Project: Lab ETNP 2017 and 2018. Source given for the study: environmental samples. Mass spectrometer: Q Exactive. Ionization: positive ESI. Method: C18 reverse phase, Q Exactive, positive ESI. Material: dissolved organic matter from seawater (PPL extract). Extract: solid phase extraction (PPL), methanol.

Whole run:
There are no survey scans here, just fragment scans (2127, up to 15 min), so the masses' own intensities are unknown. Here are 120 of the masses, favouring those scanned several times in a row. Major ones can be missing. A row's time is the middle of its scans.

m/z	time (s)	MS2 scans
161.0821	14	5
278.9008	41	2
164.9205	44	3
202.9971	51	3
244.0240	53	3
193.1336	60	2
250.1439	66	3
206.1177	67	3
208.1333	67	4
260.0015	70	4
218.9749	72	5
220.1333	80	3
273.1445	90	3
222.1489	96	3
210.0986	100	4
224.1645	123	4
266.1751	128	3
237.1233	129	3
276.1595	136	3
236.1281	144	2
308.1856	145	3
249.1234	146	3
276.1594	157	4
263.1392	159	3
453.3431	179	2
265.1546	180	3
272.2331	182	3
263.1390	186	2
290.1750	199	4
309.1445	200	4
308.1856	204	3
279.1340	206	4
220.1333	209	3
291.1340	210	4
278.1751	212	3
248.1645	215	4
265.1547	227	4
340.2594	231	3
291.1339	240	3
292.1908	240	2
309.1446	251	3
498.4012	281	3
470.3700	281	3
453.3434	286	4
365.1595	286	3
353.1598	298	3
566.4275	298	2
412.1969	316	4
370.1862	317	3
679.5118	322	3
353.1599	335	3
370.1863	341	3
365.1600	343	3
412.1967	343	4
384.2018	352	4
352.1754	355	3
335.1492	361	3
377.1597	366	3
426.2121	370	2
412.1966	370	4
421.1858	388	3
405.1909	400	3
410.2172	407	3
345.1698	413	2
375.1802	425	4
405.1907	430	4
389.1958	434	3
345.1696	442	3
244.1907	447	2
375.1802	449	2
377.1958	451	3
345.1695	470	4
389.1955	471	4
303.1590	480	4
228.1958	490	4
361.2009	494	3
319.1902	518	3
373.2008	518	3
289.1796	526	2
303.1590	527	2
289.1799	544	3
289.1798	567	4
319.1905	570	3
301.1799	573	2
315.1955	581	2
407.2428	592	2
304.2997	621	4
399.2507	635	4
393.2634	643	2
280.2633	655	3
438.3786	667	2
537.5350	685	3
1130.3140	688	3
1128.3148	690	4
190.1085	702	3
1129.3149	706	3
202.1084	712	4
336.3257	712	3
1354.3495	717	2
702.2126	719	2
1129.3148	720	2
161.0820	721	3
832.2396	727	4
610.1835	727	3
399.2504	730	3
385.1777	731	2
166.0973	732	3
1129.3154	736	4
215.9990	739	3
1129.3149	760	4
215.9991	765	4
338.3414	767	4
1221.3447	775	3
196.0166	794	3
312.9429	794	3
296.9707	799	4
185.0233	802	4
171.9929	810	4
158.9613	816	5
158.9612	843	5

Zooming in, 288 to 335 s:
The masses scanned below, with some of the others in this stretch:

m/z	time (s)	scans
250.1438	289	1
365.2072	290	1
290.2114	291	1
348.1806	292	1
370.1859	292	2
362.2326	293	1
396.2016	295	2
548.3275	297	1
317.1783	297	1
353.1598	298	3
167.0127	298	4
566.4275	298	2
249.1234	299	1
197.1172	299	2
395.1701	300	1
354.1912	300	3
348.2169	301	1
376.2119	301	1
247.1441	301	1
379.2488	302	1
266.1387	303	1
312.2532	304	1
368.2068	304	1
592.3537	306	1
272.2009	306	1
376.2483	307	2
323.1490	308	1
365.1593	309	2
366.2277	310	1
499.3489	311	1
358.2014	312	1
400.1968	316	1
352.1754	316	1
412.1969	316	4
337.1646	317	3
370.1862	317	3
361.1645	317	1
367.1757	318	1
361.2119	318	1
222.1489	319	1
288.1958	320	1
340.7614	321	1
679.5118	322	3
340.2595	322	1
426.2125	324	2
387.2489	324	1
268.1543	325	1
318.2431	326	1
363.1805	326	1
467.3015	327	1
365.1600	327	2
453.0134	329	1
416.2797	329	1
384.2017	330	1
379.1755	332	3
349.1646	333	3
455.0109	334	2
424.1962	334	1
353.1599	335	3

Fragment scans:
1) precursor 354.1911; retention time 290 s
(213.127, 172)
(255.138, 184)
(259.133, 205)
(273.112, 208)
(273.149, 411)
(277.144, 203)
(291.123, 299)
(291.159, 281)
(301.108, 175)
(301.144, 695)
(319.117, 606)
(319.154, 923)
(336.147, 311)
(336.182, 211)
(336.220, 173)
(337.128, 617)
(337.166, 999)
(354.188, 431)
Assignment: The ion is C18H28NO6+.
Annotated peaks: 213.127 C15H17O+; 255.138 C17H19O2+; 259.133 C16H19O3+; 273.112 C16H17O4+; 273.149 C17H21O3+; 277.144 C16H21O4+ (C2H7NO2 lost); 291.123 C16H19O5+; 291.159 C17H23O4+ (CH5NO2 lost); 301.144 C18H21O4+ (2 H2O + NH3 lost); 319.154 C18H23O5+ (H2O + NH3 lost); 337.166 C18H25O6+ (NH3 lost); 354.188 C18H28NO6+ precursor

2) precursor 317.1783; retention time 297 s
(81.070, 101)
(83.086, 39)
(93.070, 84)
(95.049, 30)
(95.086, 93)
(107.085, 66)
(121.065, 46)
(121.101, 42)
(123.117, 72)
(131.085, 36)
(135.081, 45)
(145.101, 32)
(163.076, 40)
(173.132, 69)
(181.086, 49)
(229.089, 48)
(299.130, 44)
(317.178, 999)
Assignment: Fragments with one fitting formula: 173.132 C13H17+, 145.101 C11H13+, 131.085 C10H11+, 123.117 C9H15+, 121.101 C9H13+, 107.085 C8H11+, 95.086 C7H11+, 95.049 C6H7O+, 93.070 C7H9+, 83.086 C6H11+, 81.070 C6H9+. Candidate ion formulas, none certain: C16H29O4S+, score 0.42. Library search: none.

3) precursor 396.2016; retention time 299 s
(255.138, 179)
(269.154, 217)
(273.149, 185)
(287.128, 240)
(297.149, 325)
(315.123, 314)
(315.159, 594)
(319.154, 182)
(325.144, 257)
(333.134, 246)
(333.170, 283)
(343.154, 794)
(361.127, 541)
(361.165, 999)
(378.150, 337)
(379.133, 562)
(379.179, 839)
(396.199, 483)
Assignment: C20H30NO7+; most likely C20H26O7 as [M+NH4]+. No structure assigned.
Annotated peaks: 255.138 C17H19O2+; 269.154 C18H21O2+; 273.149 C17H21O3+; 287.128 C17H19O4+; 297.149 C19H21O3+; 315.123 C18H19O5+; 315.159 C19H23O4+; 319.154 C18H23O5+ (C2H7NO2 lost); 325.144 C20H21O4+; 333.134 C18H21O6+; 333.170 C19H25O5+ (CH5NO2 lost); 343.154 C20H23O5+ (2 H2O + NH3 lost); 361.165 C20H25O6+ (H2O + NH3 lost); 396.199 C20H30NO7+ precursor

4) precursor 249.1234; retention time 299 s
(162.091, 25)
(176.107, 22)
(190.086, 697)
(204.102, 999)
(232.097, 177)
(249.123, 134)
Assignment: C13H17N2O3+; most likely C13H16N2O3 as [M+H]+. No structure assigned.
Annotated peaks: 190.086 C11H12NO2+ (C2H5NO lost); 204.102 C12H14NO2+ (CH3NO lost); 232.097 C13H14NO3+ (NH3 lost); 249.123 C13H17N2O3+ precursor
Candidates for C13H16N2O3 [M+H]+, with the chance of each: 0.30 2-(5-methoxy-1,3-dimethyl-2-oxoindol-3-yl)acetamide, COc1ccc2c(c1)C(C)(CC(N)=O)C(=O)N2C; 0.70 not listed

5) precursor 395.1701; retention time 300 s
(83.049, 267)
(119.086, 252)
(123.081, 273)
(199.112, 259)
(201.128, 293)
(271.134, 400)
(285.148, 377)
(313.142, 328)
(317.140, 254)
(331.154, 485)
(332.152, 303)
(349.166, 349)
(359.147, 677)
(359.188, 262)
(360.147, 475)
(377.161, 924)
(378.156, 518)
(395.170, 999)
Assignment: C20H27O8+; most likely C20H26O8 as [M+H]+. No structure assigned.
Annotated peaks: 83.049 C5H7O+; 119.086 C9H11+; 123.081 C8H11O+; 199.112 C14H15O+; 201.128 C14H17O+; 271.134 C17H19O3+; 285.148 C18H21O3+; 313.142 C19H21O4+; 331.154 C19H23O5+ (CH2O2 + H2O lost); 395.170 C20H27O8+ precursor

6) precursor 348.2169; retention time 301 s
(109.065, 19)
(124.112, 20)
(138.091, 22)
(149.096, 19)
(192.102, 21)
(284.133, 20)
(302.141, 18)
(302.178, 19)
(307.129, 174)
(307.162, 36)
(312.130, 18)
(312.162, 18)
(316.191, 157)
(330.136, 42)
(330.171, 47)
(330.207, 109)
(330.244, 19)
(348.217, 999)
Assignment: C20H30NO4+; most likely C20H29NO4 as [M+H]+. No structure assigned.

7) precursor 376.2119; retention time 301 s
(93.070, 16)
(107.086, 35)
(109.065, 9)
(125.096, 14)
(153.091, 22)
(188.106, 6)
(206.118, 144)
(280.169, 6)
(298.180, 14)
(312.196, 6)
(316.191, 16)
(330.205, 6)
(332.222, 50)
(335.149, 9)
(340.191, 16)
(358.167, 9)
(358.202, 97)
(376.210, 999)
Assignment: The ion is C21H30NO5+.
Annotated peaks: 93.070 C7H9+; 107.086 C8H11+; 109.065 C7H9O+; 125.096 C8H13O+; 153.091 C9H13O2+; 188.106 C12H14NO+; 206.118 C12H16NO2+; 298.180 C19H24NO2+ (C2H6O3 lost); 316.191 C19H26NO3+ (C2H4O2 lost); 330.205 C20H28NO3+ (CH2O2 lost); 332.222 C20H30NO3+ (CO2 lost); 340.191 C21H26NO3+ (2 H2O lost); 358.202 C21H28NO4+ (H2O lost); 376.210 C21H30NO5+ precursor

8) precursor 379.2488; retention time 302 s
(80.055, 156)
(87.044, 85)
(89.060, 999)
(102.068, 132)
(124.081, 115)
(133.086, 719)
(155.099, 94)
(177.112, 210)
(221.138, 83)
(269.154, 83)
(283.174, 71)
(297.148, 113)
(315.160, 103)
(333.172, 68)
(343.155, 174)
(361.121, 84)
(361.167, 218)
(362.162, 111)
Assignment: Best ion formula, uncertain: C22H35O5+.
Annotated peaks: 87.044 C4H7O2+

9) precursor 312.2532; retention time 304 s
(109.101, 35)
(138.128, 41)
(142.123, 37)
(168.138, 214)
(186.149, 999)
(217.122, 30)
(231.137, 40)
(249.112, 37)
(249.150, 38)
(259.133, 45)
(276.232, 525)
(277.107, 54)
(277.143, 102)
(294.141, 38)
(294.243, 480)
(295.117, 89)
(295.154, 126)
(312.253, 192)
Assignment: C18H34NO3+; most likely C18H33NO3 as [M+H]+. No structure assigned.
Annotated peaks: 138.128 C9H16N+; 168.138 C10H18NO+; 186.149 C10H20NO2+; 276.232 C18H30NO+ (2 H2O lost); 294.243 C18H32NO2+ (H2O lost); 312.253 C18H34NO3+ precursor

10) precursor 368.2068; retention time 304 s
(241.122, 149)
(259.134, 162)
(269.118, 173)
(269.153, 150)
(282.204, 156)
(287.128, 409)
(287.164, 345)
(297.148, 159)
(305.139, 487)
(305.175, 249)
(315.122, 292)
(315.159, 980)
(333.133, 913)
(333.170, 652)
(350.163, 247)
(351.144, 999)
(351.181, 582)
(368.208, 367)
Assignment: C19H30NO6+; most likely C19H26O6 as [M+NH4]+. No structure assigned.
Annotated peaks: 241.122 C16H17O2+; 259.134 C16H19O3+; 269.118 C17H17O3+; 287.128 C17H19O4+; 287.164 C18H23O3+; 297.148 C19H21O3+; 305.139 C17H21O5+; 305.175 C18H25O4+ (CH5NO2 lost); 315.159 C19H23O4+ (2 H2O + NH3 lost); 333.170 C19H25O5+ (H2O + NH3 lost); 351.181 C19H27O6+ (NH3 lost); 368.208 C19H30NO6+ precursor

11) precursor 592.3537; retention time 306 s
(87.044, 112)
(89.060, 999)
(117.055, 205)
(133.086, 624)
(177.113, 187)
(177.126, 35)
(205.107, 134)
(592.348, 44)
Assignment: C25H54NO14+; most likely C25H50O14 as [M+NH4]+. No structure assigned. Class: Carboxylic acids and derivatives. This scan alone may not settle the call.
Annotated peaks: 87.044 C4H7O2+; 89.060 C4H9O2+; 117.055 C5H9O3+; 133.086 C6H13O3+; 177.113 C8H17O4+; 205.107 C9H17O5+; 592.348 C25H54NO14+ precursor
Candidates for C25H50O14 [M+NH4]+, with the chance of each: 0.10 O=C(O)CCOCCOCCOCCOCCOCCOCCOCCOCCOCCOCCOCCO; 0.09 O=COCCOCCOCCOCCOCCOCCOCCOCCOCCOCCOCCOCCO (in silico); 0.07 COC(=O)COCCOCCOCCOCCOCCOCCOCCOCCOCCOCCOCCO; 0.74 not listed

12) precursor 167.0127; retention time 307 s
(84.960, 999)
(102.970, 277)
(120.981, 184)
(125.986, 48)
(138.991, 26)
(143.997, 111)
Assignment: Reads as inorganic or metal-containing ion.

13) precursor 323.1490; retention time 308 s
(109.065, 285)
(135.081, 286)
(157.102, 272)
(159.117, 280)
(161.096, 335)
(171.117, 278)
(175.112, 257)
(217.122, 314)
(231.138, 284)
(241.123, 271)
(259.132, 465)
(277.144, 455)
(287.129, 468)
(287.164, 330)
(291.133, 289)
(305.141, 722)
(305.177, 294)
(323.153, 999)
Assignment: Mass differences fit 2 H2O to 287.129, CH2O2 to 277.144, CH2O2 + H2O to 259.132, C6H10O5 to 161.096. Fragments with one fitting formula: 171.117 C13H15+, 159.117 C12H15+, 157.102 C12H13+, 135.081 C9H11O+, 109.065 C7H9O+. No formula scored well. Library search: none.

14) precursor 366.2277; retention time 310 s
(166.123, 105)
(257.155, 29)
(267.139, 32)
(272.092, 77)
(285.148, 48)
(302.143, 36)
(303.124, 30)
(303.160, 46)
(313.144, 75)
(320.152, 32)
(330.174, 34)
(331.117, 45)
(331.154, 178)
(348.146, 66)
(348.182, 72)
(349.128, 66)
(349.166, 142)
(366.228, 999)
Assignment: Reads as calcium adduct ion (CaC14H36N3O5+).

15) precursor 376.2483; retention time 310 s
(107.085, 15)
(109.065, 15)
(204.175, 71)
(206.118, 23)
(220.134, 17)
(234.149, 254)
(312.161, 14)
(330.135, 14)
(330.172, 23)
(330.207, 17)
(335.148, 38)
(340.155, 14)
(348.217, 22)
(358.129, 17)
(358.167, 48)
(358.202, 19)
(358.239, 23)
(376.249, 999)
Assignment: Tentatively Neotuberostemonine, CCC1C2CCCCN3C(C4CC(C)C(=O)O4)CC(C4C(C)C(=O)OC14)C23 or a related isomer (C22H33NO4, [M+H]+).
Annotated peaks: 107.085 C8H11+; 109.065 C7H9O+; 204.175 C14H22N+; 206.118 C12H16NO2+; 220.134 C13H18NO2+; 234.149 C14H20NO2+; 330.207 C20H28NO3+ (C2H6O lost); 348.217 C20H30NO4+ (C2H4 lost); 358.239 C22H32NO3+ (H2O lost); 376.249 C22H34NO4+ precursor
Candidates for C22H33NO4 [M+H]+, with the chance of each: 0.10 Neotuberostemonine, CCC1C2CCCCN3C(C4CC(C)C(=O)O4)CC(C4C(C)C(=O)OC14)C23; 0.90 not listed

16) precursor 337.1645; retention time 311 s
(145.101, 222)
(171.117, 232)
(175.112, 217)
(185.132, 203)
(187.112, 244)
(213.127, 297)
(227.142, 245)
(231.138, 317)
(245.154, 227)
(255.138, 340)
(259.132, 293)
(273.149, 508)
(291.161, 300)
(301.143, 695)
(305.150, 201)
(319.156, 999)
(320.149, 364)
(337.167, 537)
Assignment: The ion is C18H25O6+.
Annotated peaks: 145.101 C11H13+; 171.117 C13H15+; 175.112 C12H15O+; 185.132 C14H17+; 187.112 C13H15O+; 213.127 C15H17O+; 227.142 C16H19O+; 231.138 C15H19O2+; 245.154 C16H21O2+ (C2H4O4 lost); 255.138 C17H19O2+; 259.132 C16H19O3+ (C2H6O3 lost); 273.149 C17H21O3+ (CH2O2 + H2O lost); 301.143 C18H21O4+ (2 H2O lost); 337.167 C18H25O6+ precursor

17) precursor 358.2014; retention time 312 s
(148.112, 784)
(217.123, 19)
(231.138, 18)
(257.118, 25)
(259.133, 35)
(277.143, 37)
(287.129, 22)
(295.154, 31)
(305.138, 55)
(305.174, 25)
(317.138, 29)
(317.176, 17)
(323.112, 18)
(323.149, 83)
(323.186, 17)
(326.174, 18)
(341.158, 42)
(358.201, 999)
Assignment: Candidate ion formulas, none certain: C21H28NO4+, score 0.59. Under C21H28NO4+: assigned ions: 277.143 C16H21O4+, 259.133 C16H19O3+, 148.112 C10H14N+. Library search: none.

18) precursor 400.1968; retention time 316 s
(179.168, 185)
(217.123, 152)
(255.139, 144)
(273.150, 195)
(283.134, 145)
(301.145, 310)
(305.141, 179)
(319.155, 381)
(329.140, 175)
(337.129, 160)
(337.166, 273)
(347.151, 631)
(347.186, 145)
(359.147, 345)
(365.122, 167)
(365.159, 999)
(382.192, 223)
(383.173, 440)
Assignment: The ion is C19H30NO8+. This scan alone may not settle the call.

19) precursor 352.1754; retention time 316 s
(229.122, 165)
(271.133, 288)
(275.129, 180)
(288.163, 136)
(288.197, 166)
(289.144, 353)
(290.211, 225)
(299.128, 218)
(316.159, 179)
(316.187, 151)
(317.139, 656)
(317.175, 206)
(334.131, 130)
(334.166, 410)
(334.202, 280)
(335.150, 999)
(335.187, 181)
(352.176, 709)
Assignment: C18H26NO6+; most likely C18H22O6 as [M+NH4]+. No structure assigned.
Annotated peaks: 229.122 C15H17O2+; 271.133 C17H19O3+; 275.129 C16H19O4+ (C2H7NO2 lost); 289.144 C17H21O4+ (CH5NO2 lost); 299.128 C18H19O4+ (2 H2O + NH3 lost); 317.139 C18H21O5+ (H2O + NH3 lost); 335.150 C18H23O6+ (NH3 lost); 352.176 C18H26NO6+ precursor

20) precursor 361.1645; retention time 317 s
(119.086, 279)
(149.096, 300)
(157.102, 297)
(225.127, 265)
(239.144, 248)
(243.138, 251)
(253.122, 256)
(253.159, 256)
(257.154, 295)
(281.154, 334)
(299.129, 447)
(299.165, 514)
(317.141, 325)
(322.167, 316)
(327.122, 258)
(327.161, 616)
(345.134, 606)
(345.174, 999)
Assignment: C20H25O6+; most likely C20H24O6 as [M+H]+. No structure assigned.
Annotated peaks: 119.086 C9H11+; 149.096 C10H13O+; 157.102 C12H13+; 225.127 C16H17O+; 239.144 C17H19O+; 243.138 C16H19O2+; 253.122 C17H17O2+; 253.159 C18H21O+; 257.154 C17H21O2+; 281.154 C19H21O2+ (CH4O4 lost); 299.129 C18H19O4+ (C2H6O2 lost); 345.134 C19H21O6+ (CH4 lost)

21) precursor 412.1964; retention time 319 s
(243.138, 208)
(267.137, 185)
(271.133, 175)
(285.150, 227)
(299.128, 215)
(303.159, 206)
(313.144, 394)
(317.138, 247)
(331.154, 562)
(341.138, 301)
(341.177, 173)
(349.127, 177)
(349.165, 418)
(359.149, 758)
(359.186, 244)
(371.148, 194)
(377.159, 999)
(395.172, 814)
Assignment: Mass differences fit H2O + NH3 to 377.159. No formula scored well. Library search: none.

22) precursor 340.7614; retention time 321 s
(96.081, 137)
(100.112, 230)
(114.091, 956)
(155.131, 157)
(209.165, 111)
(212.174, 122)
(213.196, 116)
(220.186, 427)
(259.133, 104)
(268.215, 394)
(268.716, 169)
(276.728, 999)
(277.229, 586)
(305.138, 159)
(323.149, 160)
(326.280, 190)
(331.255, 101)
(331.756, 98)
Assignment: Fragments with one fitting formula: 114.091 C6H12NO+, 100.112 C6H14N+, 96.081 C6H10N+. No formula scored well. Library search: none.

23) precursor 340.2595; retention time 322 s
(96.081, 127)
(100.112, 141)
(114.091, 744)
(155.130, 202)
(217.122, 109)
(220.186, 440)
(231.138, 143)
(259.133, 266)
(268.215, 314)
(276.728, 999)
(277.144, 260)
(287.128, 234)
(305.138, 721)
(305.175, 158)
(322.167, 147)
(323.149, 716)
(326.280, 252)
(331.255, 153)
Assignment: Best ion formula, uncertain: C18H34N3O3+. This scan alone may not settle the call. Much of the strong signal is not assigned to this ion.

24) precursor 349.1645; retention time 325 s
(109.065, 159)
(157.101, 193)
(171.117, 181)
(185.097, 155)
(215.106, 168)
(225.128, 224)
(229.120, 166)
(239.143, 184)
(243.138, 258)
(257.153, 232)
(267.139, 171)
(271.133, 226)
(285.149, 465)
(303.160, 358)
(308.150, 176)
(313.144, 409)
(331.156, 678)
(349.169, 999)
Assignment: Mass differences fit 2 H2O to 313.144, CH2O2 to 303.160, CH2O2 + H2O to 285.149. Fragments with one fitting formula: 171.117 C13H15+, 109.065 C7H9O+. No formula scored well. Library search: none.

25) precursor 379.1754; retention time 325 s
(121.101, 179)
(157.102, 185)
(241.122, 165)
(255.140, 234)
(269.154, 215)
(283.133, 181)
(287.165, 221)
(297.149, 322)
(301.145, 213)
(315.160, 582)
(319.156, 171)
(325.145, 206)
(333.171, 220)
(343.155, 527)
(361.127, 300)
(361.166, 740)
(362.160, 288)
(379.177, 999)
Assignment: C20H27O7+; most likely C20H26O7 as [M+H]+. No structure assigned.
Annotated peaks: 121.101 C9H13+; 157.102 C12H13+; 241.122 C16H17O2+; 269.154 C18H21O2+; 283.133 C18H19O3+; 287.165 C18H23O3+ (C2H4O4 lost); 297.149 C19H21O3+; 315.160 C19H23O4+ (CH2O2 + H2O lost); 379.177 C20H27O7+ precursor

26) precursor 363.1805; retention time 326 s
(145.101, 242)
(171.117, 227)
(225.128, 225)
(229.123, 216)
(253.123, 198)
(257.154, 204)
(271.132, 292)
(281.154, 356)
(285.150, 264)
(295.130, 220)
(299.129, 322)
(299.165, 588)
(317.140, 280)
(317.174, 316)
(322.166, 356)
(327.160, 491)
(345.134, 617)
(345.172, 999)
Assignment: Mass differences fit 2 H2O to 327.160, CH2O2 to 317.174, CH2O2 + H2O to 299.165. Fragments with one fitting formula: 171.117 C13H15+, 145.101 C11H13+. No formula scored well. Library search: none.

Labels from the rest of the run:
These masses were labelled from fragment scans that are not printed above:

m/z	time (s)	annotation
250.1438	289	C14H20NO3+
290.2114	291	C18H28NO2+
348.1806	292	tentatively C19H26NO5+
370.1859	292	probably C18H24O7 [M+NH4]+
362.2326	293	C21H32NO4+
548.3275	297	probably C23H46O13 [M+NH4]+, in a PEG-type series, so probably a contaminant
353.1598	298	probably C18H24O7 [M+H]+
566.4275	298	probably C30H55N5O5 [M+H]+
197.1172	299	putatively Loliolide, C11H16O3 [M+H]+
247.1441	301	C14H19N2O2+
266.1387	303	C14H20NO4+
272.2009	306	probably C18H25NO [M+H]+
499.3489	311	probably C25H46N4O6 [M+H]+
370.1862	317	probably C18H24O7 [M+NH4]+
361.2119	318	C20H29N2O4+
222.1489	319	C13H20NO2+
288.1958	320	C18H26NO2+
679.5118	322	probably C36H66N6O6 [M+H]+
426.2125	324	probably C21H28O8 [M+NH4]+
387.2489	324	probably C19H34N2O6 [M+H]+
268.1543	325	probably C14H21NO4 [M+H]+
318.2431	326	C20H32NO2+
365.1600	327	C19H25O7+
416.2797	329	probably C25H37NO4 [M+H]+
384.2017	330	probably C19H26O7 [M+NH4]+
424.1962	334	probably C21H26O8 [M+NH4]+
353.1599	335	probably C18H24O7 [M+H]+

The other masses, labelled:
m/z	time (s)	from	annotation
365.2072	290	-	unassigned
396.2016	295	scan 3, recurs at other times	probably C20H26O7 [M+NH4]+ (perhaps background, or a peak's tail)
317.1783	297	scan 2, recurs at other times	unassigned (perhaps background, or a peak's tail)
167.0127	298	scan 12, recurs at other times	probably an inorganic or metal-containing ion (perhaps background, or a peak's tail)
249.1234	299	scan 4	probably C13H16N2O3 [M+H]+
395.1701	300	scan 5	probably C20H26O8 [M+H]+
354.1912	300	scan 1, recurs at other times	C18H28NO6+ (perhaps background, or a peak's tail)
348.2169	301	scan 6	probably C20H29NO4 [M+H]+
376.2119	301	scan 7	C21H30NO5+
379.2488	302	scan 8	tentatively C22H35O5+
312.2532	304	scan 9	probably C18H33NO3 [M+H]+
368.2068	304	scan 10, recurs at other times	probably C19H26O6 [M+NH4]+ (perhaps background, or a peak's tail)
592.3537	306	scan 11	probably C25H50O14 [M+NH4]+, in a PEG-type series, so probably a contaminant
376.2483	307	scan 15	tentatively Neotuberostemonine or an isomer, C22H33NO4 [M+H]+
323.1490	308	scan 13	unassigned
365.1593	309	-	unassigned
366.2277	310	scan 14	probably a calcium adduct ion
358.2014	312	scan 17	unassigned
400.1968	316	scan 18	probably C19H30NO8+
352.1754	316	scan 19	probably C18H22O6 [M+NH4]+
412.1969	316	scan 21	unassigned
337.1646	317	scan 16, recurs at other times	C18H25O6+ (perhaps background, or a peak's tail)
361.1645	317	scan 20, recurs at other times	probably C20H24O6 [M+H]+ (perhaps background, or a peak's tail)
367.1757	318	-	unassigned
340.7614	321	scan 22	unassigned
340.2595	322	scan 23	tentatively C18H34N3O3+ (the spectrum may be mixed)
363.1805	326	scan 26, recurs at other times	unassigned (perhaps background, or a peak's tail)
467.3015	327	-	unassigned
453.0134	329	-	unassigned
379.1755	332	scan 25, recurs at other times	probably C20H26O7 [M+H]+ (perhaps background, or a peak's tail)
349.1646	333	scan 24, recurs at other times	unassigned (perhaps background, or a peak's tail)
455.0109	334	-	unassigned